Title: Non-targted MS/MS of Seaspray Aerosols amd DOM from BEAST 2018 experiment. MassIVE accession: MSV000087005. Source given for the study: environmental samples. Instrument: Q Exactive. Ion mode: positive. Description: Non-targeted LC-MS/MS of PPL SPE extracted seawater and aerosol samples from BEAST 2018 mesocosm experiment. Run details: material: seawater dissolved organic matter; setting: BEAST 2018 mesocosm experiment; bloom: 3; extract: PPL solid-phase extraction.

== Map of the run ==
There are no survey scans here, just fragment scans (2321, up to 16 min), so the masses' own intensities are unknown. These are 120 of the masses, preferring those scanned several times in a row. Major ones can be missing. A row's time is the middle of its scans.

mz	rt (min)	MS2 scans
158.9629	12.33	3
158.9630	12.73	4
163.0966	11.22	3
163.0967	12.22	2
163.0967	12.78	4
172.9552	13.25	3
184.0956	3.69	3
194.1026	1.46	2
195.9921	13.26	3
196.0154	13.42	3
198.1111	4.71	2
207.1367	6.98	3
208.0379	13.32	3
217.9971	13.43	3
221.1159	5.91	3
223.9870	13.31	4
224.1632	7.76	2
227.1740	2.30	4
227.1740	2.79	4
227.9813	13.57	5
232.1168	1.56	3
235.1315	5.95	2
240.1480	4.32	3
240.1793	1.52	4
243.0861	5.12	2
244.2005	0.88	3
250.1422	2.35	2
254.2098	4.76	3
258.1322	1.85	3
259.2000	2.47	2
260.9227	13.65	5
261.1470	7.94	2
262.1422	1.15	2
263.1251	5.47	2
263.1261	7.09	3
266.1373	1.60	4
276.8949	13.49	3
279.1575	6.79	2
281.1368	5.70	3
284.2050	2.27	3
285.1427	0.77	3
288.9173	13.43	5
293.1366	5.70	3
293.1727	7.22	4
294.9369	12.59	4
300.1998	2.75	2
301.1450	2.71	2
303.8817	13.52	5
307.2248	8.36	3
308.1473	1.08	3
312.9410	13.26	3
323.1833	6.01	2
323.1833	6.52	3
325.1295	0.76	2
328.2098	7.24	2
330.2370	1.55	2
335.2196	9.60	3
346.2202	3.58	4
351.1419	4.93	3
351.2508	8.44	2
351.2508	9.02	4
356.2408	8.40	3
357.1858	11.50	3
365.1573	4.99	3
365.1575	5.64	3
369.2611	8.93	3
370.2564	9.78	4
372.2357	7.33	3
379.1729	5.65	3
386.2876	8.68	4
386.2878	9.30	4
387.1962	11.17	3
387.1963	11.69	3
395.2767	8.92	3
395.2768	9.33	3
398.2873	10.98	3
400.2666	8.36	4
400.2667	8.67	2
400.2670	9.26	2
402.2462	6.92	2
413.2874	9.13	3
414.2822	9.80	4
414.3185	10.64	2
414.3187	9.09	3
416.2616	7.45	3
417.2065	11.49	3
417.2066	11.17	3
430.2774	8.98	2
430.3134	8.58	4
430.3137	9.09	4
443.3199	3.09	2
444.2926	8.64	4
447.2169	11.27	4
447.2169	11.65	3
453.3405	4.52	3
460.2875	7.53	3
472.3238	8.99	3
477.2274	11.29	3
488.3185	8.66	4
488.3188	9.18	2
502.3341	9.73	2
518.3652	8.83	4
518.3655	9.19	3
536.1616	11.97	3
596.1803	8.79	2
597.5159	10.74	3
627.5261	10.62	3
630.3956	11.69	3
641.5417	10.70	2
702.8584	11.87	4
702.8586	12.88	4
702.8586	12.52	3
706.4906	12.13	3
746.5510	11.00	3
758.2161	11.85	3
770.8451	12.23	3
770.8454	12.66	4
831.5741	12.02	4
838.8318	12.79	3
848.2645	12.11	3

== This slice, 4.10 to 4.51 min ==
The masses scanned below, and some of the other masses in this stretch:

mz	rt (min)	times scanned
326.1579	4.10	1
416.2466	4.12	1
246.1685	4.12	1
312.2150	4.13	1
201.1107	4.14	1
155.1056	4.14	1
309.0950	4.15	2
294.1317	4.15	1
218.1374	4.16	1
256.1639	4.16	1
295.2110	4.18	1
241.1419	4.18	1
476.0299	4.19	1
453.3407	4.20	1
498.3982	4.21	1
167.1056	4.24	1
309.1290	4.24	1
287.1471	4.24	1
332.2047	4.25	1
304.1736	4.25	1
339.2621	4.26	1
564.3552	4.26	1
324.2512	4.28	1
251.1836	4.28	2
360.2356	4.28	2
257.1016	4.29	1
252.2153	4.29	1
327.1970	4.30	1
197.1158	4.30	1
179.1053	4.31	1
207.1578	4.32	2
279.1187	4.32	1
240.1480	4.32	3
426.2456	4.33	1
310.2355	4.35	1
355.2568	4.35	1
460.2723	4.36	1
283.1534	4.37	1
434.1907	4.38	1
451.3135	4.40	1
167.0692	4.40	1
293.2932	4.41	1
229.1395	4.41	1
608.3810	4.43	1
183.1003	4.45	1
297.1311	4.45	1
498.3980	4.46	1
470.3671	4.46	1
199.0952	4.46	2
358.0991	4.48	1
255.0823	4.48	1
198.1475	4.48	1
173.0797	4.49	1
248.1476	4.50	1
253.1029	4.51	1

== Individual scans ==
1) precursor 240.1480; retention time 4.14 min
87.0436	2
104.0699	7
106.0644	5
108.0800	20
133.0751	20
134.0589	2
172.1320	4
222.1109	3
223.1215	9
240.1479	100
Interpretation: Ditolylguanidine, Cc1ccccc1N=C(N)Nc1ccccc1C or a close isomer (C15H17N3, [M+H]+). Estimated probability 0.93.
Chance of each structure for C15H17N3 [M+H]+: Ditolylguanidine, Cc1ccccc1N=C(N)Nc1ccccc1C, p=41% | not listed, p=59%
Fragment ions: 106.0644 C7H8N+ (C8H10N2 lost) | 108.0800 C7H10N+ (C8H8N2 lost) | 133.0751 C8H9N2+ (C7H9N lost) | 223.1215 C15H15N2+ (NH3 lost) | 240.1479 C15H18N3+ (precursor)

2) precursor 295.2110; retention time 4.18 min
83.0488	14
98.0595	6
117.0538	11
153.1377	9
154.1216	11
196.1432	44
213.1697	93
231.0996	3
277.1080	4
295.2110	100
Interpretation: Small ions: 154.1216 C9H16NO+, 153.1377 C9H17N2+, 98.0595 C5H8NO+, 83.0488 C5H7O+. Candidate ion formulas, none certain: C15H27N4O2+ 0.43.

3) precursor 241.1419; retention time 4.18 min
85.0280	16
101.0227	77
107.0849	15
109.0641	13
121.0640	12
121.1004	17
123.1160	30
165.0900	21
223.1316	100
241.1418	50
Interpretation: Ion C13H21O4+, likely [M+H]+ of C13H20O4; structure open. Estimated probability 0.95.
Fragment ions: 85.0280 C4H5O2+ (C9H16O2 lost) | 101.0227 C4H5O3+ (C9H16O lost) | 107.0849 C8H11+ (C5H10O4 lost) | 109.0641 C7H9O+ (C6H12O3 lost) | 121.0640 C8H9O+ (C5H12O3 lost) | 121.1004 C9H13+ (C4H8O4 lost) | 123.1160 C9H15+ (C4H6O4 lost) | 165.0900 C10H13O2+ (C3H8O2 lost) | 223.1316 C13H19O3+ (H2O lost) | 241.1418 C13H21O4+ (precursor)

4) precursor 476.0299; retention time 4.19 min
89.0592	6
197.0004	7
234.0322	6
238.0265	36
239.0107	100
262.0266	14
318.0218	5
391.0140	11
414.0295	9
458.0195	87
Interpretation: Precursor loses H2O to 458.0195. Small ions: 89.0592 C4H9O2+.

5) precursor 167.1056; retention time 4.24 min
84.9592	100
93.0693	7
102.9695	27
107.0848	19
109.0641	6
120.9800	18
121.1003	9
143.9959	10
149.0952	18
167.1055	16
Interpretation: Ion C10H15O2+, likely [M+H]+ of C10H14O2; structure open. Much of the strong signal is not assigned to this ion.

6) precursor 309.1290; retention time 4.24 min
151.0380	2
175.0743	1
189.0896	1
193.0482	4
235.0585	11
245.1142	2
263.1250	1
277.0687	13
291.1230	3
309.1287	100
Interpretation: Composition C14H22NaO6+; not identified further. Another ion of the same compound would help confirm this.

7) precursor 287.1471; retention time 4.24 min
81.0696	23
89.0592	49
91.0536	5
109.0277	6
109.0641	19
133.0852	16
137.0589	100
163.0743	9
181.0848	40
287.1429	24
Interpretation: Ion C14H23O6+, likely [M+H]+ of C14H22O6; structure open. Estimated probability 0.99.
Fragment ions: 81.0696 C6H9+ | 89.0592 C4H9O2+ (C10H14O4 lost) | 91.0536 C7H7+ (C7H16O6 lost) | 109.0277 C6H5O2+ (C8H18O4 lost) | 109.0641 C7H9O+ (C7H14O5 lost) | 133.0852 C6H13O3+ (C8H10O3 lost) | 137.0589 C8H9O2+ (C6H14O4 lost) | 181.0848 C10H13O3+ (C4H10O3 lost)

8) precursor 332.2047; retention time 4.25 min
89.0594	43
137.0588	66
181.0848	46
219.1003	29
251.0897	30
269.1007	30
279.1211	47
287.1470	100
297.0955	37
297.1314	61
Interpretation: Ion C16H30NO6+, likely [M+NH4]+ of C16H26O6; structure open. A better scan would help confirm this. Estimated probability 0.76.
Fragment ions: 89.0594 C4H9O2+ | 137.0588 C8H9O2+ | 181.0848 C10H13O3+ | 219.1003 C13H15O3+ | 287.1470 C14H23O6+ (C2H7N lost)

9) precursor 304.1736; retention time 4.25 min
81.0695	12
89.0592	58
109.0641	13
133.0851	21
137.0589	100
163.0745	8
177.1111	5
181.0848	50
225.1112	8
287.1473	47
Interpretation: Comes out with scan 7, and together they fit one molecule, C14H22O6, as [M+H]+ there and [M+NH4]+ here. That would make the ion C14H26NO6+.
Chance of each structure for C14H22O6 [M+NH4]+: 4-[2-[2-[2-(2-hydroxyethoxy)ethoxy]ethoxy]ethoxy]phenol, OCCOCCOCCOCCOc1ccc(O)cc1 (in silico), p=9% | OCCOCCOCCOCCOc1ccccc1O (in silico), p=3% | not listed, p=88%
Fragment ions: 81.0695 C6H9+ | 89.0592 C4H9O2+ | 109.0641 C7H9O+ (C7H17NO5 lost) | 133.0851 C6H13O3+ (C8H13NO3 lost) | 137.0589 C8H9O2+ | 163.0745 C10H11O2+ | 177.1111 C8H17O4+ (C6H9NO2 lost) | 225.1112 C12H17O4+ | 287.1473 C14H23O6+ (NH3 lost)

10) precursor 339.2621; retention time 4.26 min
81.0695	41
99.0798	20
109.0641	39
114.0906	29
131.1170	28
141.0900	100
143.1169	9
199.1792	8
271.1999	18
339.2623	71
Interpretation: Ion C19H35N2O3+, likely [M+H]+ of C19H34N2O3; structure open. Estimated probability 0.85.
Fragment ions: 81.0695 C6H9+ | 99.0798 C6H11O+ | 109.0641 C7H9O+ | 114.0906 C6H12NO+ | 131.1170 C6H15N2O+ | 141.0900 C8H13O2+ (C11H22N2O lost) | 143.1169 C7H15N2O+ (C12H20O2 lost) | 199.1792 C11H23N2O+ (C8H12O2 lost) | 271.1999 C14H27N2O3+ (C5H8 lost) | 339.2623 C19H35N2O3+ (precursor)

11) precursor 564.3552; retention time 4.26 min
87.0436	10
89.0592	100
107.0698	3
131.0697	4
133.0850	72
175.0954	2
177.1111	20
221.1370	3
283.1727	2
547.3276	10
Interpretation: dodecaethylene glycol, C24H50O13, [M+NH4]+, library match (level 2). SMILES OCCOCCOCCOCCOCCOCCOCCOCCOCCOCCOCCOCCO. Class: Organic oxygen compounds > Organooxygen compounds.
Fragment ions: 87.0436 C4H7O2+ | 89.0592 C4H9O2+ | 131.0697 C6H11O3+ | 133.0850 C6H13O3+ | 175.0954 C8H15O4+ | 177.1111 C8H17O4+ | 221.1370 C10H21O5+

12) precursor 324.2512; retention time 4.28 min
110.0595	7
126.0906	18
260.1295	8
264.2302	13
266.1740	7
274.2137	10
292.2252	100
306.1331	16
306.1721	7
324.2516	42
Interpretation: Ion C19H34NO3+, likely [M+H]+ of C19H33NO3; structure open. Estimated probability 0.77.
Fragment ions: 110.0595 C6H8NO+ | 126.0906 C7H12NO+ (C12H22O2 lost) | 264.2302 C17H30NO+ (C2H4O2 lost) | 266.1740 C15H24NO3+ (C4H10 lost) | 292.2252 C18H30NO2+ (CH4O lost) | 324.2516 C19H34NO3+ (precursor)

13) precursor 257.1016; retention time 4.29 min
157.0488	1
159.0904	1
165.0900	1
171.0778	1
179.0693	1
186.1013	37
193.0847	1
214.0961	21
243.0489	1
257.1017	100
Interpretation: Likely Lumiflavin, Cc1cc2nc3c(O)nc(=O)nc-3n(C)c2cc1C (C13H12N4O2, [M+H]+). Estimated probability 0.80. Likely class: Pteridines and derivatives.
Chance of each structure for C13H12N4O2 [M+H]+: Lumiflavin, Cc1cc2nc3c(O)nc(=O)nc-3n(C)c2cc1C, p=80% | not listed, p=20%
Fragment ions: 186.1013 C11H12N3+ (C2HNO2 lost) | 214.0961 C12H12N3O+ (HNCO lost) | 257.1017 C13H13N4O2+ (precursor)

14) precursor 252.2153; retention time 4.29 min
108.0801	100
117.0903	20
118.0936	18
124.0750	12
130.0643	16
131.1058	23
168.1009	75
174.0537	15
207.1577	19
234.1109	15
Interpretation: Precursor loses C2H7N to 207.1577.

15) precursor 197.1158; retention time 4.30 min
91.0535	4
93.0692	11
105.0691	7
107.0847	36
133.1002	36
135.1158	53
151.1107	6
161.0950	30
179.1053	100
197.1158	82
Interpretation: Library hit: Loliolide; C11H16O3; [M+H]+; CC1(C)CC(O)CC2(C)OC(=O)C=C12. Class: Organoheterocyclic compounds > Benzofurans.
Fragment ions: 91.0535 C7H7+ (C4H10O3 lost) | 93.0692 C7H9+ (C4H8O3 lost) | 105.0691 C8H9+ (C3H8O3 lost) | 107.0847 C8H11+ (C3H6O3 lost) | 133.1002 C10H13+ (CH2O2 + H2O lost) | 135.1158 C10H15+ (CH2O3 lost) | 151.1107 C10H15O+ (CH2O2 lost) | 161.0950 C11H13O+ (2 H2O lost) | 179.1053 C11H15O2+ (H2O lost) | 197.1158 C11H17O3+ (precursor)

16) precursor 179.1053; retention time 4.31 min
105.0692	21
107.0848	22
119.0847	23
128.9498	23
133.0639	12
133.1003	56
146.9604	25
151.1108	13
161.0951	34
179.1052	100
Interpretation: Composition C11H15O2+; not identified further. Estimated probability 1.00.
Fragment ions: 105.0692 C8H9+ (C3H6O2 lost) | 107.0848 C8H11+ (C3H4O2 lost) | 119.0847 C9H11+ (C2H4O2 lost) | 133.0639 C9H9O+ (C2H6O lost) | 133.1003 C10H13+ (CH2O2 lost) | 151.1108 C10H15O+ (CO lost) | 161.0951 C11H13O+ (H2O lost) | 179.1052 C11H15O2+ (precursor)

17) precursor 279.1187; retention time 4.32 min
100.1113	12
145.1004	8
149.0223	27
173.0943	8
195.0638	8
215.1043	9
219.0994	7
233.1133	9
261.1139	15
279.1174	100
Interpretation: Precursor loses CH2O2 to 233.1133, CH2O2 + H2O to 215.1043.

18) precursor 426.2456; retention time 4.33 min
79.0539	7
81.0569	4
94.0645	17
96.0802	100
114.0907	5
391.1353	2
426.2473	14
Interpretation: Small ions: 96.0802 C6H10N+, 94.0645 C6H8N+, 79.0539 C6H7+. Candidate ion formulas, none certain: C22H36NO7+ 0.86.

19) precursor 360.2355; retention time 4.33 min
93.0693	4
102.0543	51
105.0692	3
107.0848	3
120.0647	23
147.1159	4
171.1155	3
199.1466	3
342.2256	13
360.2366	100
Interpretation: Ion C18H34NO6+, likely [M+H]+ of C18H33NO6; structure open. Estimated probability 0.95.
Fragment ions: 93.0693 C7H9+ | 102.0543 C4H8NO2+ | 105.0692 C8H9+ | 107.0848 C8H11+ | 120.0647 C4H10NO3+ | 147.1159 C11H15+ | 171.1155 C13H15+ | 199.1466 C15H19+ | 342.2256 C18H32NO5+ (H2O lost) | 360.2366 C18H34NO6+ (precursor)

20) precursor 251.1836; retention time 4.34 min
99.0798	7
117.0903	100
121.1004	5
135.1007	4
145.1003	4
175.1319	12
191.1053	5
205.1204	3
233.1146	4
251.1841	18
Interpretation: Ion C12H27O5+, likely [M+H]+ of C12H26O5; structure open. Estimated probability 0.99. Likely class: Organooxygen compounds.
Fragment ions: 99.0798 C6H11O+ | 117.0903 C6H13O2+ (C6H14O3 lost) | 121.1004 C9H13+ | 135.1007 C6H15O3+ (C6H12O2 lost) | 175.1319 C9H19O3+ (C3H8O2 lost) | 251.1841 C12H27O5+ (precursor)

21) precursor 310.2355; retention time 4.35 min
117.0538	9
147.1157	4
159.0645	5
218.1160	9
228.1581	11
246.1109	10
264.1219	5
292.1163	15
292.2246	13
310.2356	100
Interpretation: Composition C18H32NO3+; not identified further.

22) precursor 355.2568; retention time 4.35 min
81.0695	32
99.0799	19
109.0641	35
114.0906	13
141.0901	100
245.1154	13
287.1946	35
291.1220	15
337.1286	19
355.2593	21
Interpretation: Ion C19H35N2O4+, likely [M+H]+ of C19H34N2O4; structure open. Estimated probability 0.93.
Fragment ions: 81.0695 C6H9+ | 99.0799 C6H11O+ | 109.0641 C7H9O+ | 114.0906 C6H12NO+ | 141.0901 C8H13O2+ | 287.1946 C14H27N2O4+ (C5H8 lost) | 355.2593 C19H35N2O4+ (precursor)

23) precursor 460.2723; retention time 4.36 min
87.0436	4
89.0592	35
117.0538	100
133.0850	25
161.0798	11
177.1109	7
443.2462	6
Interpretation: Likely COC(=O)COCCOCCOCCOCCOCCOCCOCCOCCO (C19H38O11, [M+NH4]+). Estimated probability 0.74. Likely class: Carboxylic acids and derivatives.
Chance of each structure for C19H38O11 [M+NH4]+: COC(=O)COCCOCCOCCOCCOCCOCCOCCOCCO, p=74% | O=C(O)CCOCCOCCOCCOCCOCCOCCOCCOCCO, p=5% | not listed, p=21%
Fragment ions: 89.0592 C4H9O2+ | 117.0538 C5H9O3+ | 133.0850 C6H13O3+ | 161.0798 C7H13O4+ | 177.1109 C8H17O4+ | 443.2462 C19H39O11+ (NH3 lost)

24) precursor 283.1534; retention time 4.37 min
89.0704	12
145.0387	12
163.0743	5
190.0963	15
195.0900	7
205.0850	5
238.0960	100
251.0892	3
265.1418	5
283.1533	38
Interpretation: Reads as calcium adduct ion (CaC10H26N3O2Na+). Estimated probability 0.61.

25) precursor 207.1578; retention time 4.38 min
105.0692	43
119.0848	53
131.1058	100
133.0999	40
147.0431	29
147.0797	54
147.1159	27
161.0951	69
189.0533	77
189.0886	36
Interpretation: Ion C10H23O4+, likely [M+H]+ of C10H22O4; structure open.

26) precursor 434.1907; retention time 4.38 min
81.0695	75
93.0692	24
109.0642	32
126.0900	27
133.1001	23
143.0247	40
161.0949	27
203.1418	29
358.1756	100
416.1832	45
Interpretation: Small ions: 133.1001 C10H13+, 126.0900 C7H12NO+, 109.0642 C7H9O+, 93.0692 C7H9+, 81.0695 C6H9+.

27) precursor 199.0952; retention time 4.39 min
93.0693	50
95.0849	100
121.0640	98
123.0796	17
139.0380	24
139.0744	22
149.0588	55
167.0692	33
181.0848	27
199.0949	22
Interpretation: Ion C10H15O4+, likely [M+H]+ of C10H14O4; structure open. Estimated probability 0.91.
Fragment ions: 93.0693 C7H9+ (C3H6O4 lost) | 95.0849 C7H11+ (C3H4O4 lost) | 121.0640 C8H9O+ (C2H6O3 lost) | 123.0796 C8H11O+ (C2H4O3 lost) | 139.0380 C7H7O3+ (C3H8O lost) | 139.0744 C8H11O2+ (C2H4O2 lost) | 149.0588 C9H9O2+ | 167.0692 C9H11O3+ (CH4O lost) | 181.0848 C10H13O3+ (H2O lost) | 199.0949 C10H15O4+ (precursor)

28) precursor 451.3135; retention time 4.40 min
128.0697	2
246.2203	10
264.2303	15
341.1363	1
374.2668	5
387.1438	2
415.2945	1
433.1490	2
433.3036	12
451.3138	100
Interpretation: Composition C25H43N2O5+; not identified further. Estimated probability 0.98.
Fragment ions: 128.0697 C6H10NO2+ | 246.2203 C17H28N+ | 264.2303 C17H30NO+ (C8H13NO4 lost) | 374.2668 C23H36NO3+ (C2H7NO2 lost) | 433.3036 C25H41N2O4+ (H2O lost) | 451.3138 C25H43N2O5+ (precursor)

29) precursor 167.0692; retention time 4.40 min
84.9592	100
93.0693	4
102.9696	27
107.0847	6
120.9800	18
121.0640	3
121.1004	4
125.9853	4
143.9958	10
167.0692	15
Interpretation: Ion C9H11O3+, likely [M+H]+ of C9H10O3; structure open. Much of the strong signal is not assigned to this ion.

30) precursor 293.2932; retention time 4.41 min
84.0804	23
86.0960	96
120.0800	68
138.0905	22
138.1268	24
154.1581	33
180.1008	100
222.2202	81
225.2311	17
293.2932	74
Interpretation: Composition C19H37N2+; not identified further. A better scan would help confirm this. Estimated probability 0.96.
Fragment ions: 84.0804 C5H10N+ | 86.0960 C5H12N+ | 120.0800 C8H10N+ | 138.1268 C9H16N+ (C10H21N lost) | 154.1581 C10H20N+ (C9H17N lost) | 222.2202 C15H28N+ (C4H9N lost) | 225.2311 C14H29N2+ (C5H8 lost) | 293.2932 C19H37N2+ (precursor)

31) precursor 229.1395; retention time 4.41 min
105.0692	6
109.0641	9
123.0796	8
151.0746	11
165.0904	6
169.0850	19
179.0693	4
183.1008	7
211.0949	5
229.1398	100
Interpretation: Composition C10H22NaO4+; not identified further. Another ion of the same compound would help confirm this.

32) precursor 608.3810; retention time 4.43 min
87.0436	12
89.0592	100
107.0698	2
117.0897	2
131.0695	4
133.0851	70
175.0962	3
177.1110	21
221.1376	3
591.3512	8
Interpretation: Level 3: C26H54O14 | [M+NH4]+ | HO-PEG13-OH or isomer | OCCOCCOCCOCCOCCOCCOCCOCCOCCOCCOCCOCCOCCO.
Fragment ions: 87.0436 C4H7O2+ | 89.0592 C4H9O2+ | 117.0897 C6H13O2+ | 133.0851 C6H13O3+ | 177.1110 C8H17O4+ | 221.1376 C10H21O5+

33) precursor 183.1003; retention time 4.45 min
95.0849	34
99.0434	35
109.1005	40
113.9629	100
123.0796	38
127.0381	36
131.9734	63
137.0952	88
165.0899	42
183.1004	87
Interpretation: Ion C10H15O3+, likely [M+H]+ of C10H14O3; structure open. Estimated probability 0.78.
Fragment ions: 95.0849 C7H11+ (C3H4O3 lost) | 99.0434 C5H7O2+ (C5H8O lost) | 109.1005 C8H13+ (C2H2O3 lost) | 123.0796 C8H11O+ (C2H4O2 lost) | 127.0381 C6H7O3+ (C4H8 lost) | 137.0952 C9H13O+ (CH2O2 lost) | 165.0899 C10H13O2+ (H2O lost) | 183.1004 C10H15O3+ (precursor)

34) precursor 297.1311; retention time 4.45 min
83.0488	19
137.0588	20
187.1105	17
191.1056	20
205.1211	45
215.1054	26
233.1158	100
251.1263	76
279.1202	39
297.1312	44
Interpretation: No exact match. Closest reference: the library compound, CC1C(=O)OC2C1CCC1(C)C(=O)C(=O)C(O)C(C)C21 ([M+H]+ 281.1384), shifted by +15.9949 (+O). That gives C15H20O6 ([M+H]+). The scaffold is a hypothesis.
Fragment ions: 83.0488 C5H7O+ | 187.1105 C13H15O+ (C2H6O5 lost) | 191.1056 C12H15O2+ (C3H6O4 lost) | 205.1211 C13H17O2+ (C2H4O4 lost) | 215.1054 C14H15O2+ | 233.1158 C14H17O3+ (CH2O2 + H2O lost) | 251.1263 C14H19O4+ (CH2O2 lost) | 279.1202 C15H19O5+ (H2O lost) | 297.1312 C15H21O6+ (precursor)

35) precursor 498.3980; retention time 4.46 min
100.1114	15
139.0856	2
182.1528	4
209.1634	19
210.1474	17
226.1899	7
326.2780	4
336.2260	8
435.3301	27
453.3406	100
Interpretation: Precursor loses C2H7N to 453.3406. Small ions: 100.1114 C6H14N+.

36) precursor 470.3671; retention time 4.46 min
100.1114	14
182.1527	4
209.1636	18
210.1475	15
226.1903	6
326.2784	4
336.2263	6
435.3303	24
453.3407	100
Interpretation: [M+NH4]+ of C24H44N4O4; best candidate, uncertain: O=C1CCCCC(=O)NCCCCCCNC(=O)CCCCC(=O)NCCCCCCN1. Estimated probability 0.68. Likely class: Lactams.
Chance of each structure for C24H44N4O4 [M+NH4]+: O=C1CCCCC(=O)NCCCCCCNC(=O)CCCCC(=O)NCCCCCCN1, p=68% | not listed, p=32%
Fragment ions: 100.1114 C6H14N+ | 182.1527 C11H20NO+ | 209.1636 C12H21N2O+ | 210.1475 C12H20NO2+ | 226.1903 C12H24N3O+ | 435.3303 C24H43N4O3+ (H2O + NH3 lost) | 453.3407 C24H45N4O4+ (NH3 lost)

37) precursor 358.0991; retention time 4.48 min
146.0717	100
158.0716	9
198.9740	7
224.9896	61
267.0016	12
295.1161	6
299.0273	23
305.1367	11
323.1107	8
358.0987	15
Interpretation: Reads as metal adduct ion. Estimated probability 0.52.

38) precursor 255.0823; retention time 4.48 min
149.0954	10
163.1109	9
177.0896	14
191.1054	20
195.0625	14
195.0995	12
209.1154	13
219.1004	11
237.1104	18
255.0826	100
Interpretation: Composition C10H16NaO6+; not identified further.

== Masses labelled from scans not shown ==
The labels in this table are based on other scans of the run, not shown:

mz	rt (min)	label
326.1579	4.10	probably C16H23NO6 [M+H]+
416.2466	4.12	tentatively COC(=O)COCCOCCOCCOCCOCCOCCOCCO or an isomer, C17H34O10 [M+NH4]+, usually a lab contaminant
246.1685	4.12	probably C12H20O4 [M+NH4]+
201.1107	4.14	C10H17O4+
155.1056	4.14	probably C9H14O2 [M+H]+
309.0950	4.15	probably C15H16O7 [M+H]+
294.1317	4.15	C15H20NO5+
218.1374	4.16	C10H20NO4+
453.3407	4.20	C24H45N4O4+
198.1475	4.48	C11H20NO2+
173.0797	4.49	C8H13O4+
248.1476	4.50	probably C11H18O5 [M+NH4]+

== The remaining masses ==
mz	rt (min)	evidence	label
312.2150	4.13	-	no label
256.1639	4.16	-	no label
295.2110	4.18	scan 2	no label
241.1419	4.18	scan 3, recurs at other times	probably C13H20O4 [M+H]+ (perhaps background, or a peak's tail)
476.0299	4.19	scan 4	no label
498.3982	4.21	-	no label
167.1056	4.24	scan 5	probably C10H14O2 [M+H]+ (the spectrum may be mixed)
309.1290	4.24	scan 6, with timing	probably [M+Na]+ of the molecule that gives 287.1471 (C14H22O6)
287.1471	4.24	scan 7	probably C14H22O6 [M+H]+
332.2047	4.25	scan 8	probably C16H26O6 [M+NH4]+
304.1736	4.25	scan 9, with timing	probably [M+NH4]+ of the molecule that gives 287.1471 (C14H22O6)
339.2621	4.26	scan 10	probably C19H34N2O3 [M+H]+
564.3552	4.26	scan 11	putatively dodecaethylene glycol, C24H50O13 [M+NH4]+, usually a lab contaminant
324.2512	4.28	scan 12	probably C19H33NO3 [M+H]+
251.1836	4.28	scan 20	probably C12H26O5 [M+H]+
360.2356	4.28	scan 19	probably C18H33NO6 [M+H]+
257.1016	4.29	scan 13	likely Lumiflavin, C13H12N4O2 [M+H]+
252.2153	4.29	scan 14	no label
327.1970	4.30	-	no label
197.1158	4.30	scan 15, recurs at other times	putatively Loliolide, C11H16O3 [M+H]+ (perhaps background, or a peak's tail)
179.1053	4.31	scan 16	C11H15O2+
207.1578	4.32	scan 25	probably C10H22O4 [M+H]+
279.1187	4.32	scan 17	no label
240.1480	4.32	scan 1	Ditolylguanidine or an isomer, C15H17N3 [M+H]+, usually a lab contaminant
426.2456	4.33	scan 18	no label
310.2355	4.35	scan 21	probably C18H32NO3+
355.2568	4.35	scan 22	probably C19H34N2O4 [M+H]+
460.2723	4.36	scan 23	likely COC(=O)COCCOCCOCCOCCOCCOCCOCCOCCO, C19H38O11 [M+NH4]+, usually a lab contaminant
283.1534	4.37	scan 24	probably a calcium adduct ion
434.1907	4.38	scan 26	no label
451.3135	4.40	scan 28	C25H43N2O5+
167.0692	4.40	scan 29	probably C9H10O3 [M+H]+ (the spectrum may be mixed)
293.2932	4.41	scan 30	probably C19H37N2+
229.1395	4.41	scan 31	probably C10H22NaO4+
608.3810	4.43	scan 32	tentatively HO-PEG13-OH or an isomer, C26H54O14 [M+NH4]+, usually a lab contaminant
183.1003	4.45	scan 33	probably C10H14O3 [M+H]+
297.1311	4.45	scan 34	probably C15H20O6 [M+H]+
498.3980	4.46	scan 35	no label
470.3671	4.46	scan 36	tentatively O=C1CCCCC(=O)NCCCCCCNC(=O)CCCCC(=O)NCCCCCCN1, C24H44N4O4 [M+NH4]+, usually a lab contaminant
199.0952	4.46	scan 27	probably C10H14O4 [M+H]+
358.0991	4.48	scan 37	probably a metal adduct ion
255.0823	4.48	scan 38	probably C10H16NaO6+
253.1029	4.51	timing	probably [M+Na]+ of the molecule that gives 248.1476 (C11H18O5)

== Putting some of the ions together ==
- At 4.24 min, 3 masses probably come from one molecule, C14H22O6: 287.1471 [M+H]+, 309.1290 [M+Na]+ and 304.1736 [M+NH4]+.
- At 4.50 min, 2 masses probably come from one molecule, C11H18O5: 248.1476 [M+NH4]+ and 253.1029 [M+Na]+.